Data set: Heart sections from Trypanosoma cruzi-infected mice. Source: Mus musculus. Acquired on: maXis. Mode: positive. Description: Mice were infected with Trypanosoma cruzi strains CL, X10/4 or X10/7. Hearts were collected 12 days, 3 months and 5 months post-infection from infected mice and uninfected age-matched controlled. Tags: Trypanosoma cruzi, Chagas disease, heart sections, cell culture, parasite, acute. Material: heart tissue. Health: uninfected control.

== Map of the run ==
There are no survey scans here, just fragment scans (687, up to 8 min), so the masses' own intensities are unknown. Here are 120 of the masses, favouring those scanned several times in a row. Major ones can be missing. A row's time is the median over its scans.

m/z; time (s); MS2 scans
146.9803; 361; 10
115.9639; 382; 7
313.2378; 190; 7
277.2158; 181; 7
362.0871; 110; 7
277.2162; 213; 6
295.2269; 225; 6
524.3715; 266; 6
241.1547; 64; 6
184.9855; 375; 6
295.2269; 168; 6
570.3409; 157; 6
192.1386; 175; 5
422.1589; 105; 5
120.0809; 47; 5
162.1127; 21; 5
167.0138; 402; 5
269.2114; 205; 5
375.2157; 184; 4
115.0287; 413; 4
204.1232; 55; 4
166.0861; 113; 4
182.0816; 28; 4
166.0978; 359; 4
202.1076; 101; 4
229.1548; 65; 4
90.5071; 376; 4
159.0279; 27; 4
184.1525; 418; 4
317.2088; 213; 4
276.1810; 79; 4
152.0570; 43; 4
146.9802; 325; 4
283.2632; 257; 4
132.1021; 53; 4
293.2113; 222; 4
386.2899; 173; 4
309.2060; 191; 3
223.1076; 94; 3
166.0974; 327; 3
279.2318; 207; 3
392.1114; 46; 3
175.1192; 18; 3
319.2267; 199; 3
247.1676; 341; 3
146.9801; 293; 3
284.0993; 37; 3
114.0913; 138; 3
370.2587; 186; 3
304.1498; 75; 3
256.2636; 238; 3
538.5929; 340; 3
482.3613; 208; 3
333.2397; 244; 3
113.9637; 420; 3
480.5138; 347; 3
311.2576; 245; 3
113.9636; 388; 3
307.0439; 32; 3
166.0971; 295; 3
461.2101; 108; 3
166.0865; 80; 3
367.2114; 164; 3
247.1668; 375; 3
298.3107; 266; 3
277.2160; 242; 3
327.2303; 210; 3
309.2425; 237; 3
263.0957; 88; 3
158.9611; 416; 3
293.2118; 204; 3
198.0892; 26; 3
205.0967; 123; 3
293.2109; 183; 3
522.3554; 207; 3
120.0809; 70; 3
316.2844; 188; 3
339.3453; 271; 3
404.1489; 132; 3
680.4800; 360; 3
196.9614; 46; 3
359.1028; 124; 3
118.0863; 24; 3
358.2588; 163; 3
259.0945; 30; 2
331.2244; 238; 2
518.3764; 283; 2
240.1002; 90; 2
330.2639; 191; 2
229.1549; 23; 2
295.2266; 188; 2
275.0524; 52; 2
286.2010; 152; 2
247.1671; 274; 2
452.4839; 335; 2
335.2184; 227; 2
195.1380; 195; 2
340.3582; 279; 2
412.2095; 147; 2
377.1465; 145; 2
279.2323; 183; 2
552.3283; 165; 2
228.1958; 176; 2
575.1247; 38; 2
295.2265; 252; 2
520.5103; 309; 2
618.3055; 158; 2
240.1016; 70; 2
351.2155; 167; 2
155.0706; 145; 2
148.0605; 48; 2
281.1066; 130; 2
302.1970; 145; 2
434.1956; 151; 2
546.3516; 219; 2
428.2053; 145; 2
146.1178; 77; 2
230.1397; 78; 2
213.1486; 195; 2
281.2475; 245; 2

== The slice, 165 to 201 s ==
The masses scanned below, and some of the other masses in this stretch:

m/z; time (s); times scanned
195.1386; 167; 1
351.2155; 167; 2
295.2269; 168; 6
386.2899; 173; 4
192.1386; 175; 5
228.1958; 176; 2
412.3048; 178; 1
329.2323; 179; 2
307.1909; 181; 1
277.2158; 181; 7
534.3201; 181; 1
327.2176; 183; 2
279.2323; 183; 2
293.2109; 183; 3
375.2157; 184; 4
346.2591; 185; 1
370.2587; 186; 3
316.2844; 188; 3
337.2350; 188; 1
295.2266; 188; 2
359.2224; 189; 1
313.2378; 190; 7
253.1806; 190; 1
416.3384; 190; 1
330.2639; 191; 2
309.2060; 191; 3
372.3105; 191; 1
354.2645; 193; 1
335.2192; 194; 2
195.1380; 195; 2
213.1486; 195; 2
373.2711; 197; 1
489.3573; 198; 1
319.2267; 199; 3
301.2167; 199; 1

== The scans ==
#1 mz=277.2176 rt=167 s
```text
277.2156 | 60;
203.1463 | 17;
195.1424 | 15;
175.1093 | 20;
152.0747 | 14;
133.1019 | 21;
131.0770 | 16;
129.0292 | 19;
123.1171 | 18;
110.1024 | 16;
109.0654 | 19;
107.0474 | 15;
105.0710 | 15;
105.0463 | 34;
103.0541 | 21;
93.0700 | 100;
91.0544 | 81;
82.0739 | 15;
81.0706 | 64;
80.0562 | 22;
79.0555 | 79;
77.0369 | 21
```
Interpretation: Ion formula C18H29O2+; adduct and structure open.

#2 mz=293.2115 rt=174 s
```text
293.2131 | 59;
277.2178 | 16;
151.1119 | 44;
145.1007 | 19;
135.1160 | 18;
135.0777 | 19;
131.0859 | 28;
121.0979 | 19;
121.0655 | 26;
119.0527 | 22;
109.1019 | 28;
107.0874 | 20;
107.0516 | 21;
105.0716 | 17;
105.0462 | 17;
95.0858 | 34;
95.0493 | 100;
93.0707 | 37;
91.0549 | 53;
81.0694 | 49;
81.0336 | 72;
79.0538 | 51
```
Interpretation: Ion formula C18H29O3+; adduct and structure open. (p = 1.00).
Assigned peaks:
- 79.0538 = C6H7+
- 81.0336 = C5H5O+
- 81.0694 = C6H9+
- 91.0549 = C7H7+
- 93.0707 = C7H9+
- 95.0493 = C6H7O+ (loss of C12H22O2)
- 95.0858 = C7H11+ (loss of C11H18O3)
- 109.1019 = C8H13+ (loss of C10H16O3)
- 121.0655 = C8H9O+ (loss of C10H20O2)
- 131.0859 = C10H11+ (loss of C8H18O3)
- 135.1160 = C10H15+ (loss of C8H14O3)
- 145.1007 = C11H13+ (loss of C7H16O3)
- 151.1119 = C10H15O+ (loss of C8H14O2)
- 293.2131 = precursor

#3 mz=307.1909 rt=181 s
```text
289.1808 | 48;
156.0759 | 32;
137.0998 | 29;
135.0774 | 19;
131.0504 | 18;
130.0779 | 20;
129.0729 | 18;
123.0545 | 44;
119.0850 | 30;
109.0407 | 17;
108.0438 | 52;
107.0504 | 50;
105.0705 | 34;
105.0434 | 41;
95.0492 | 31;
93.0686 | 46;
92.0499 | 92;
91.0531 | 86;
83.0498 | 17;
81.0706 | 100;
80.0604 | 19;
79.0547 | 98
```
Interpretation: Ion formula C18H27O4+; adduct and structure open. This scan alone may not settle the call.

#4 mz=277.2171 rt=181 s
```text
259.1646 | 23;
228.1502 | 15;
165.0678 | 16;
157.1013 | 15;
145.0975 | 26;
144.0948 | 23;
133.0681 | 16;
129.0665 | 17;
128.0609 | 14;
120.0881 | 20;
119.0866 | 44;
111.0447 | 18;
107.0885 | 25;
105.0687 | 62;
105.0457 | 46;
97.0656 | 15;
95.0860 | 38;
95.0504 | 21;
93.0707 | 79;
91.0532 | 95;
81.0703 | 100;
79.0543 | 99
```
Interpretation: Ion formula C18H29O2+; adduct and structure open. (p = 1.00).
Assigned peaks:
- 79.0543 = C6H7+ (loss of C12H22O2)
- 81.0703 = C6H9+ (loss of C12H20O2)
- 91.0532 = C7H7+ (loss of C11H22O2)
- 93.0707 = C7H9+ (loss of C11H20O2)
- 95.0860 = C7H11+ (loss of C11H18O2)
- 97.0656 = C6H9O+ (loss of C12H20O)
- 111.0447 = C6H7O2+ (loss of C12H22)
- 119.0866 = C9H11+ (loss of C9H18O2)
- 128.0609 = C10H8+•

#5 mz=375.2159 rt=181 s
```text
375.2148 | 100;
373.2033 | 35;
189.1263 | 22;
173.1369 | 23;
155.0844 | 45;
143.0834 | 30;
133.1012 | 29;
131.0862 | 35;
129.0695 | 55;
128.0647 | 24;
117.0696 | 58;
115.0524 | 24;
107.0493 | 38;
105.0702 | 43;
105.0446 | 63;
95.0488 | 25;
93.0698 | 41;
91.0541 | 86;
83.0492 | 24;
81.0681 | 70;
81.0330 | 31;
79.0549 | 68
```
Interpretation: Ion formula C22H31O5+; adduct and structure open. (p = 1.00).
Assigned peaks:
- 79.0549 = C6H7+
- 81.0330 = C5H5O+
- 83.0492 = C5H7O+
- 91.0541 = C7H7+
- 93.0698 = C7H9+
- 95.0488 = C6H7O+
- 105.0702 = C8H9+
- 107.0493 = C7H7O+
- 117.0696 = C9H9+
- 129.0695 = C10H9+
- 131.0862 = C10H11+
- 133.1012 = C10H13+
- 155.0844 = C12H11+
- 189.1263 = C13H17O+ (loss of C9H14O4)
- 375.2148 = precursor

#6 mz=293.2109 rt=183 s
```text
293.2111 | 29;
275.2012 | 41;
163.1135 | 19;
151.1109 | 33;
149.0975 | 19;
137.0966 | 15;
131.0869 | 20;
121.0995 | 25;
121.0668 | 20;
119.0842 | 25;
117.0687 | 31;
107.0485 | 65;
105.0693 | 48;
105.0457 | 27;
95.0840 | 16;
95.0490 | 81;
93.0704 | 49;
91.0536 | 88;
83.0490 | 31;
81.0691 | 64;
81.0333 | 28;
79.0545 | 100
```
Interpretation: Ion formula C18H29O3+; adduct and structure open. (p = 1.00).
Assigned peaks:
- 79.0545 = C6H7+
- 81.0333 = C5H5O+
- 81.0691 = C6H9+
- 83.0490 = C5H7O+
- 91.0536 = C7H7+
- 93.0704 = C7H9+
- 95.0490 = C6H7O+ (loss of C12H22O2)
- 105.0693 = C8H9+ (loss of C10H20O3)
- 107.0485 = C7H7O+ (loss of C11H22O2)
- 137.0966 = C9H13O+ (loss of C9H16O2)
- 151.1109 = C10H15O+ (loss of C8H14O2)
- 275.2012 = C18H27O2+ (loss of H2O)
- 293.2111 = precursor

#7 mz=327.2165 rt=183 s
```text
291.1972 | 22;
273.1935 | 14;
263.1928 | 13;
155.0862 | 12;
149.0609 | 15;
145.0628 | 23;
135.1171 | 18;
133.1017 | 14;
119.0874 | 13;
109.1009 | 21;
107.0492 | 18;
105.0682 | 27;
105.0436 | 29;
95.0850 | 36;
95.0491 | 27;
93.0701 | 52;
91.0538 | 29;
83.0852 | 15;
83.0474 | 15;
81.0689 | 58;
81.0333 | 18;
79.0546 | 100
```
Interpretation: Ion C18H31O5+, likely [M+H]+ of C18H30O5; structure open. (p = 0.72).
Assigned peaks:
- 79.0546 = C6H7+
- 81.0333 = C5H5O+
- 81.0689 = C6H9+
- 83.0852 = C6H11+
- 91.0538 = C7H7+
- 93.0701 = C7H9+
- 95.0491 = C6H7O+
- 95.0850 = C7H11+
- 107.0492 = C7H7O+
- 109.1009 = C8H13+
- 133.1017 = C10H13+ (loss of C8H18O5)
- 135.1171 = C10H15+ (loss of C8H16O5)
- 155.0862 = C12H11+
- 291.1972 = C18H27O3+ (loss of 2 H2O)

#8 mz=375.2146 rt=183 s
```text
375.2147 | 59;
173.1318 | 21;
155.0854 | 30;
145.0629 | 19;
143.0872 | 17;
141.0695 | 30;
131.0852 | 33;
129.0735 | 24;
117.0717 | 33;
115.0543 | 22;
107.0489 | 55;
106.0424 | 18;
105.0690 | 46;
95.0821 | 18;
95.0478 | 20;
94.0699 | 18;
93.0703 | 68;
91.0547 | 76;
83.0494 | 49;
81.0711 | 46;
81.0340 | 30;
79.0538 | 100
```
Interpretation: Best ion formula, uncertain: C20H32NaO5+. Another ion of the same compound would help confirm this. (p = 0.72).
Assigned peaks:
- 79.0538 = C6H7+
- 81.0340 = C5H5O+
- 83.0494 = C5H7O+
- 91.0547 = C7H7+
- 93.0703 = C7H9+
- 95.0478 = C4H8NaO+
- 105.0690 = C8H9+
- 106.0424 = C7H6O+•
- 107.0489 = C7H7O+
- 115.0543 = C9H7+
- 131.0852 = C10H11+
- 141.0695 = C11H9+
- 145.0629 = C8H10NaO+
- 155.0854 = C12H11+
- 173.1318 = C13H17+
- 375.2147 = precursor

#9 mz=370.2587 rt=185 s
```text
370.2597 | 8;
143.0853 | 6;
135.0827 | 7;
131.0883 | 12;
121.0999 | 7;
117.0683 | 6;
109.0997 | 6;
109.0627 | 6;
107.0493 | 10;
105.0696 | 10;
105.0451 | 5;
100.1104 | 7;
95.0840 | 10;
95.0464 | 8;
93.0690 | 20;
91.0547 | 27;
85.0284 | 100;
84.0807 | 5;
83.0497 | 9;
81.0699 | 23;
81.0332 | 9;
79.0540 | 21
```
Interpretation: [M+H]+ of CAR 13:2;O, C20H35NO5 (rule-based lipid annotation).
Assigned peaks:
- 79.0540 = C6H7+
- 81.0332 = C5H5O+
- 81.0699 = C6H9+
- 83.0497 = C5H7O+
- 84.0807 = C5H10N+
- 85.0284 = C4H5O2+
- 91.0547 = C7H7+
- 93.0690 = C7H9+
- 105.0696 = C8H9+
- 107.0493 = C7H7O+
- 143.0853 = C11H11+
- 370.2597 = precursor

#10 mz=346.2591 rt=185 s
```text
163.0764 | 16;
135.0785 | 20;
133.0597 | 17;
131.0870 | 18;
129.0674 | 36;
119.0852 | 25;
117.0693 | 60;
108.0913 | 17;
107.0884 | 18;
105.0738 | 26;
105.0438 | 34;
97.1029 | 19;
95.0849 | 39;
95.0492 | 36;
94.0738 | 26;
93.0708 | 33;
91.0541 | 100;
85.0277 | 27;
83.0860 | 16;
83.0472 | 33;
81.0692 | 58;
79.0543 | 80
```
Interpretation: Tentative formulas, best first: C18H36NO5+ 0.52. If C18H36NO5+: assigned ions: 163.0764 C10H11O2+, 119.0852 C9H11+, 117.0693 C9H9+, 95.0849 C7H11+, 95.0492 C6H7O+, 93.0708 C7H9+, 91.0541 C7H7+, 85.0277 C4H5O2+, 83.0860 C6H11+, 81.0692 C6H9+, 79.0543 C6H7+.

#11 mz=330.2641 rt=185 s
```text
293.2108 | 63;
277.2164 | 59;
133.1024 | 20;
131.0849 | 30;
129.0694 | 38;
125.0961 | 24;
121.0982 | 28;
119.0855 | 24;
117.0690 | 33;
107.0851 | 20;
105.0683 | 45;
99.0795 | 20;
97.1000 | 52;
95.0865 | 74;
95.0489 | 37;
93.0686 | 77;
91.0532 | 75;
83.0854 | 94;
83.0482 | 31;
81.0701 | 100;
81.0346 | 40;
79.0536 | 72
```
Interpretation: Ion C18H36NO4+, likely [M+NH4]+ of C18H32O4; structure open. (p = 0.94).
Assigned peaks:
- 79.0536 = C6H7+
- 81.0701 = C6H9+
- 83.0482 = C5H7O+
- 83.0854 = C6H11+
- 91.0532 = C7H7+
- 95.0489 = C6H7O+
- 95.0865 = C7H11+
- 99.0795 = C6H11O+
- 107.0851 = C8H11+
- 117.0690 = C9H9+
- 119.0855 = C9H11+
- 125.0961 = C8H13O+
- 129.0694 = C10H9+
- 131.0849 = C10H11+
- 277.2164 = C18H29O2+ (loss of 2 H2O + NH3)

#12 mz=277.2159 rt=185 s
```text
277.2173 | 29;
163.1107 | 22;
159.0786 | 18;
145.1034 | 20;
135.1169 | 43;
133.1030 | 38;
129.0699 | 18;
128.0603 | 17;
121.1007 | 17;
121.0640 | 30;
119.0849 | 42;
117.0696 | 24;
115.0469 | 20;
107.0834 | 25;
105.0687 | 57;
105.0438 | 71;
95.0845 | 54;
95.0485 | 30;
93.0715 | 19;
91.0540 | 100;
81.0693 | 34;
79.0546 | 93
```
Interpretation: Ion formula C18H29O2+; adduct and structure open. (p = 1.00).
Assigned peaks:
- 79.0546 = C6H7+ (loss of C12H22O2)
- 81.0693 = C6H9+ (loss of C12H20O2)
- 91.0540 = C7H7+ (loss of C11H22O2)
- 95.0485 = C6H7O+ (loss of C12H22O)
- 95.0845 = C7H11+ (loss of C11H18O2)
- 117.0696 = C9H9+ (loss of C9H20O2)
- 119.0849 = C9H11+ (loss of C9H18O2)
- 121.0640 = C8H9O+ (loss of C10H20O)
- 121.1007 = C9H13+ (loss of C9H16O2)
- 129.0699 = C10H9+
- 135.1169 = C10H15+ (loss of C8H14O2)
- 163.1107 = C11H15O+ (loss of C7H14O)
- 277.2173 = precursor

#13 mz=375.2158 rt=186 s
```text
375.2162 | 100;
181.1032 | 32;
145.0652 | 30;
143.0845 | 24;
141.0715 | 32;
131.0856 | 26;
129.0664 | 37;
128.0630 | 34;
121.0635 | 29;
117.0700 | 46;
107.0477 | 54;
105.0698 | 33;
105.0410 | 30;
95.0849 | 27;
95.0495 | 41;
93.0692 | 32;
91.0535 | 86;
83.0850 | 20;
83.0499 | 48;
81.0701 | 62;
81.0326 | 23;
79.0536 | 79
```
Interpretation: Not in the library, but it fragments like 2(3H)-Furanone, 5-[4-[1-(acetyloxy)-4-oxo-5-[(2Z)-2-penten-1-yl]-2-cyclopenten-1-yl]butyl]dihydro- (CCC=CCC1C(=O)C=CC1(CCCCC1CCC(=O)O1)OC(C)=O) offset by +26.0157 = +C2H2. 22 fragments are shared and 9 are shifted. Formula C22H30O5, [M+H]+. The formula is firmer than the structure.
Assigned peaks:
- 79.0536 = C6H7+
- 81.0326 = C5H5O+
- 81.0701 = C6H9+
- 83.0499 = C5H7O+
- 83.0850 = C6H11+
- 91.0535 = C7H7+
- 93.0692 = C7H9+
- 95.0495 = C6H7O+
- 95.0849 = C7H11+
- 105.0698 = C8H9+
- 117.0700 = C9H9+
- 128.0630 = C10H8+•
- 131.0856 = C10H11+
- 143.0845 = C11H11+
- 145.0652 = C10H9O+
- 375.2162 = precursor

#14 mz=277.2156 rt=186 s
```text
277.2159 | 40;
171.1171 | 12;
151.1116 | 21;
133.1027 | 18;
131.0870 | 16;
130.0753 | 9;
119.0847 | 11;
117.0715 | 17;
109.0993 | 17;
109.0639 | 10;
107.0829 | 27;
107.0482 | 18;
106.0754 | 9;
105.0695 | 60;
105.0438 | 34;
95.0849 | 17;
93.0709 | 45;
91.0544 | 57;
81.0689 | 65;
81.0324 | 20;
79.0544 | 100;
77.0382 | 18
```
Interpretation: Ion formula C18H29O2+; adduct and structure open. (p = 1.00).
Assigned peaks:
- 77.0382 = C6H5+
- 79.0544 = C6H7+ (loss of C12H22O2)
- 81.0324 = C5H5O+ (loss of C13H24O)
- 81.0689 = C6H9+ (loss of C12H20O2)
- 91.0544 = C7H7+ (loss of C11H22O2)
- 93.0709 = C7H9+ (loss of C11H20O2)
- 95.0849 = C7H11+ (loss of C11H18O2)
- 105.0695 = C8H9+ (loss of C10H20O2)
- 107.0482 = C7H7O+ (loss of C11H22O)
- 109.0639 = C7H9O+ (loss of C11H20O)
- 119.0847 = C9H11+ (loss of C9H18O2)
- 151.1116 = C10H15O+ (loss of C8H14O)
- 277.2159 = precursor

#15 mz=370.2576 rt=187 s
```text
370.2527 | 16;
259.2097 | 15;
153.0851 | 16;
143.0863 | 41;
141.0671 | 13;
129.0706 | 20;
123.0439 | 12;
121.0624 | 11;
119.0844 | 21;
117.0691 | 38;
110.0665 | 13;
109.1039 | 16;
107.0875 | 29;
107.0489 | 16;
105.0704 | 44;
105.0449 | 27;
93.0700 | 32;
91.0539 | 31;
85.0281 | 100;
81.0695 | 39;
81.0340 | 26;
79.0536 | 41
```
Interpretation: Best ion formula, uncertain: C20H36NO5+. (p = 0.80).
Assigned peaks:
- 79.0536 = C6H7+
- 81.0340 = C5H5O+
- 81.0695 = C6H9+
- 85.0281 = C4H5O2+
- 91.0539 = C7H7+
- 93.0700 = C7H9+
- 105.0704 = C8H9+
- 107.0489 = C7H7O+
- 117.0691 = C9H9+
- 119.0844 = C9H11+
- 123.0439 = C7H7O2+
- 129.0706 = C10H9+
- 143.0863 = C11H11+

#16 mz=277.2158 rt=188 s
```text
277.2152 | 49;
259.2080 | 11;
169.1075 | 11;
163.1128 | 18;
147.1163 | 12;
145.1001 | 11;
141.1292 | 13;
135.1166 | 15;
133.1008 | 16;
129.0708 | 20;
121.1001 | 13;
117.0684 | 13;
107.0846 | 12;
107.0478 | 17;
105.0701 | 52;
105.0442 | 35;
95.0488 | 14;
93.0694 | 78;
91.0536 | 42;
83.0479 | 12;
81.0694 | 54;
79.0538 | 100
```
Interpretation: Ion formula C18H29O2+; adduct and structure open. (p = 1.00).
Assigned peaks:
- 79.0538 = C6H7+ (loss of C12H22O2)
- 81.0694 = C6H9+ (loss of C12H20O2)
- 91.0536 = C7H7+ (loss of C11H22O2)
- 93.0694 = C7H9+ (loss of C11H20O2)
- 95.0488 = C6H7O+ (loss of C12H22O)
- 105.0701 = C8H9+ (loss of C10H20O2)
- 107.0846 = C8H11+ (loss of C10H18O2)
- 121.1001 = C9H13+ (loss of C9H16O2)
- 129.0708 = C10H9+
- 133.1008 = C10H13+ (loss of C8H16O2)
- 135.1166 = C10H15+ (loss of C8H14O2)
- 145.1001 = C11H13+ (loss of C7H16O2)
- 147.1163 = C11H15+ (loss of C7H14O2)
- 163.1128 = C11H15O+ (loss of C7H14O)
- 277.2152 = precursor

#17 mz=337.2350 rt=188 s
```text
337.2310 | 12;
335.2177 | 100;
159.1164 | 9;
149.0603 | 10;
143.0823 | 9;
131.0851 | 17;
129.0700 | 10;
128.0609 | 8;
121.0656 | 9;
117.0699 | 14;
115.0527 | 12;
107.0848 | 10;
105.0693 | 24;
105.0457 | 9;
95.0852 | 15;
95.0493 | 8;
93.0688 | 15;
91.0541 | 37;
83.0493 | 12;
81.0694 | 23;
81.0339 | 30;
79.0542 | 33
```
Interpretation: Best ion formula, uncertain: C20H33O4+. This scan alone may not settle the call. (p = 0.80).
Assigned peaks:
- 79.0542 = C6H7+
- 81.0339 = C5H5O+
- 81.0694 = C6H9+
- 83.0493 = C5H7O+
- 91.0541 = C7H7+
- 93.0688 = C7H9+
- 95.0493 = C6H7O+
- 95.0852 = C7H11+
- 105.0693 = C8H9+
- 107.0848 = C8H11+
- 117.0699 = C9H9+
- 121.0656 = C8H9O+
- 129.0700 = C10H9+
- 131.0851 = C10H11+
- 149.0603 = C9H9O2+ (loss of C11H24O2)
- 159.1164 = C12H15+ (loss of C8H18O4)

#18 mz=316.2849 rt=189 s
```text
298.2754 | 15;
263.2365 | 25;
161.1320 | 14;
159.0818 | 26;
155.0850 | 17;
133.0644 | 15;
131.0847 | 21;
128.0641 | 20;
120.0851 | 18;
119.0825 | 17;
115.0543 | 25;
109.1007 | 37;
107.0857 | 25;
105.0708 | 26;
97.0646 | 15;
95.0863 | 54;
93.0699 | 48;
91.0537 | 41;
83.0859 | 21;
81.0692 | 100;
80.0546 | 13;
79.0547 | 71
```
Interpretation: Best ion formula, uncertain: C18H38NO3+. (p = 0.86).
Assigned peaks:
- 79.0547 = C6H7+
- 81.0692 = C6H9+
- 83.0859 = C6H11+
- 91.0537 = C7H7+
- 93.0699 = C7H9+
- 95.0863 = C7H11+
- 97.0646 = C6H9O+
- 105.0708 = C8H9+
- 107.0857 = C8H11+
- 109.1007 = C8H13+
- 131.0847 = C10H11+
- 161.1320 = C12H17+
- 263.2365 = C18H31O+ (loss of 2 H2O + NH3)
- 298.2754 = C18H36NO2+ (loss of H2O)

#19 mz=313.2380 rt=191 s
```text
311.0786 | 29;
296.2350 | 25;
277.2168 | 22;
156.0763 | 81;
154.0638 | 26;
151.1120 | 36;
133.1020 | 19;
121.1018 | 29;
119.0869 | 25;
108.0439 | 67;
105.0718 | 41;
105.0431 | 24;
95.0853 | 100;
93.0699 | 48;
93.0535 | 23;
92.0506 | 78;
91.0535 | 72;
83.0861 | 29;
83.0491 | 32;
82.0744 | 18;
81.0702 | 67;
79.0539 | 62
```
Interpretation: Appears at about the same time as scan 11, and the two masses fit one molecule, C18H32O4, as [M+NH4]+ there and [M+H]+ here. The ion is then C18H33O4+.
Assigned peaks:
- 79.0539 = C6H7+
- 81.0702 = C6H9+
- 83.0491 = C5H7O+
- 83.0861 = C6H11+
- 91.0535 = C7H7+
- 93.0699 = C7H9+
- 95.0853 = C7H11+
- 121.1018 = C9H13+ (loss of C9H20O4)
- 133.1020 = C10H13+
- 151.1120 = C10H15O+ (loss of C8H18O3)
- 277.2168 = C18H29O2+ (loss of 2 H2O)

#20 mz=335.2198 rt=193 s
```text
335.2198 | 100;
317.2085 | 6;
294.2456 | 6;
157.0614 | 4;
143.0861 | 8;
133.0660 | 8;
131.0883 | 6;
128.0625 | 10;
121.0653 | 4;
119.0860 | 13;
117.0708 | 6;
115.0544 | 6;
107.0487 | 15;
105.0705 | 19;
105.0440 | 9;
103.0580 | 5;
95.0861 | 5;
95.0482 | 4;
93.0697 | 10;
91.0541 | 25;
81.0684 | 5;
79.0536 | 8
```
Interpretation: Comes out with scan 11, and together they fit one molecule, C18H32O4, as [M+NH4]+ there and [M+Na]+ here. That would make the ion C18H32NaO4+.
Assigned peaks:
- 79.0536 = C6H7+
- 91.0541 = C7H7+
- 93.0697 = C7H9+
- 95.0482 = C6H7O+
- 95.0861 = C7H11+
- 105.0705 = C8H9+
- 107.0487 = C7H7O+
- 115.0544 = C9H7+
- 117.0708 = C9H9+
- 119.0860 = C9H11+
- 121.0653 = C8H9O+
- 128.0625 = C10H8+•
- 143.0861 = C11H11+
- 317.2085 = C18H30NaO3+ (loss of H2O)
- 335.2198 = precursor

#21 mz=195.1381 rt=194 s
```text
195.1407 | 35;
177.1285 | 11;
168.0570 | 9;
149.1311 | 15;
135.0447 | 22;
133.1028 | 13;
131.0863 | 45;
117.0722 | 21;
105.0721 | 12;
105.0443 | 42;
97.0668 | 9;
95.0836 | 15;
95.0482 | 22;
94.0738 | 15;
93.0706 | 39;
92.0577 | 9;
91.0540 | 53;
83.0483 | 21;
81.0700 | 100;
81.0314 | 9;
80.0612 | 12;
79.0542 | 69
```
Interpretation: Ion formula C12H19O2+; adduct and structure open. (p = 1.00).
Assigned peaks:
- 79.0542 = C6H7+ (loss of C6H12O2)
- 81.0700 = C6H9+ (loss of C6H10O2)
- 83.0483 = C5H7O+ (loss of C7H12O)
- 91.0540 = C7H7+ (loss of C5H12O2)
- 93.0706 = C7H9+ (loss of C5H10O2)
- 95.0482 = C6H7O+ (loss of C6H12O)
- 131.0863 = C10H11+
- 177.1285 = C12H17O+ (loss of H2O)

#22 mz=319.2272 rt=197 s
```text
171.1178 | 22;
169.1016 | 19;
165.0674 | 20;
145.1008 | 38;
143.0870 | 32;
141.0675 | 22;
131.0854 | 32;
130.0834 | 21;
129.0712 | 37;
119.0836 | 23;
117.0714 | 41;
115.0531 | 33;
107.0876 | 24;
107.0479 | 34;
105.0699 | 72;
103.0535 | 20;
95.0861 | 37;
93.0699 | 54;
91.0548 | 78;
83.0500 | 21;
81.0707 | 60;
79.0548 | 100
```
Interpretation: Level 3: related to the [M+H]+ ion of androstanedione, CC12CCC3C(CCC4CC(=O)CCC43C)C1CCC2=O, with +CH2O (+30.0106 Da). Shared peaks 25, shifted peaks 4. Ion C20H31O3+, neutral C20H30O3. Treat the relationship as a lead only.
Assigned peaks:
- 79.0548 = C6H7+
- 81.0707 = C6H9+
- 83.0500 = C5H7O+
- 91.0548 = C7H7+
- 93.0699 = C7H9+
- 95.0861 = C7H11+
- 103.0535 = C8H7+
- 105.0699 = C8H9+
- 115.0531 = C9H7+
- 131.0854 = C10H11+ (loss of C10H20O3)
- 145.1008 = C11H13+ (loss of C9H18O3)
- 169.1016 = C13H13+
- 171.1178 = C13H15+ (loss of C7H16O3)

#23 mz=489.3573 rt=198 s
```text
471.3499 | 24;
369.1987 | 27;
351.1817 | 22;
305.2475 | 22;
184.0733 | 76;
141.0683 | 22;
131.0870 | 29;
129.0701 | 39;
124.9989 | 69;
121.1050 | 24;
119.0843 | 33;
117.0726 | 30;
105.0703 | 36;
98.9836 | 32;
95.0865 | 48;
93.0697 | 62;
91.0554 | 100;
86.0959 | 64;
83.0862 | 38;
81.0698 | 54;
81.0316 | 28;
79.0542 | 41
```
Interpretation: Fragments with one fitting formula: 129.0701 C10H9+, 105.0703 C8H9+, 95.0865 C7H11+, 93.0697 C7H9+, 86.0959 C5H12N+, 83.0862 C6H11+, 81.0698 C6H9+, 79.0542 C6H7+.

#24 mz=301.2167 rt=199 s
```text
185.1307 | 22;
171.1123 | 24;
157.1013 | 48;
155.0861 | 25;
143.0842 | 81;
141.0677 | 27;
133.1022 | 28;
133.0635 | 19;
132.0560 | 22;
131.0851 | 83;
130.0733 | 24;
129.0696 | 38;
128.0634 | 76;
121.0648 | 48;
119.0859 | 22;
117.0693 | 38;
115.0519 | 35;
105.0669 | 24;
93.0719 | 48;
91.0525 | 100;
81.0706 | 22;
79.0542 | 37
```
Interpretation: Ion formula C20H29O2+; adduct and structure open. This scan alone may not settle the call.

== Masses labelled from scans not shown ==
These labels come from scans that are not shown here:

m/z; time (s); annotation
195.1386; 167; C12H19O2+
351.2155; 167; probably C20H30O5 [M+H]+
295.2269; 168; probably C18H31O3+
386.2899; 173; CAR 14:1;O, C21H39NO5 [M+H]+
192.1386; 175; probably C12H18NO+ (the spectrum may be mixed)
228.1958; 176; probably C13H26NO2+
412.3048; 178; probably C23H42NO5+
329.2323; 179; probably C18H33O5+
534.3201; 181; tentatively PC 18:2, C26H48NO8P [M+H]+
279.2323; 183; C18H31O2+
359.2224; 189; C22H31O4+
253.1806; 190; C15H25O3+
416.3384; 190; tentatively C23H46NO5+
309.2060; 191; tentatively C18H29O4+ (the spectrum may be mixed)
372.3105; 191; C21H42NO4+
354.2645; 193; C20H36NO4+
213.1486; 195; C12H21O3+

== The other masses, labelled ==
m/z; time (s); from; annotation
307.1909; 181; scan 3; probably C18H27O4+
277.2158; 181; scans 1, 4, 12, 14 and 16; probably C18H29O2+
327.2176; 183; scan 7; probably C18H30O5 [M+H]+
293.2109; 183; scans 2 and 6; C18H29O3+
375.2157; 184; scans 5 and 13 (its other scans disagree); probably C22H30O5 [M+H]+
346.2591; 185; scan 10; no label
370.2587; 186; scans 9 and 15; CAR 13:2;O, C20H35NO5 [M+H]+
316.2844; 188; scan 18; tentatively C18H38NO3+
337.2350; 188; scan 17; tentatively C20H33O4+
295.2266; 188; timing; probably [M+H-H2O]+ of the molecule that gives 330.2639 (C18H32O4)
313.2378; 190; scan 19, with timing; probably [M+H]+ of the molecule that gives 330.2639 (C18H32O4)
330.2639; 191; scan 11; probably C18H32O4 [M+NH4]+
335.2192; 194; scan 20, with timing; probably [M+Na]+ of the molecule that gives 330.2639 (C18H32O4)
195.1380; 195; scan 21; C12H19O2+
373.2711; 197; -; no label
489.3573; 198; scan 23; no label
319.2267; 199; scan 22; probably C20H30O3 [M+H]+
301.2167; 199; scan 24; probably C20H29O2+

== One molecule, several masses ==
- At 191 s, 4 masses probably come from one molecule, C18H32O4: 330.2639 [M+NH4]+, 313.2378 [M+H]+, 335.2192 [M+Na]+ and 295.2266 [M+H-H2O]+.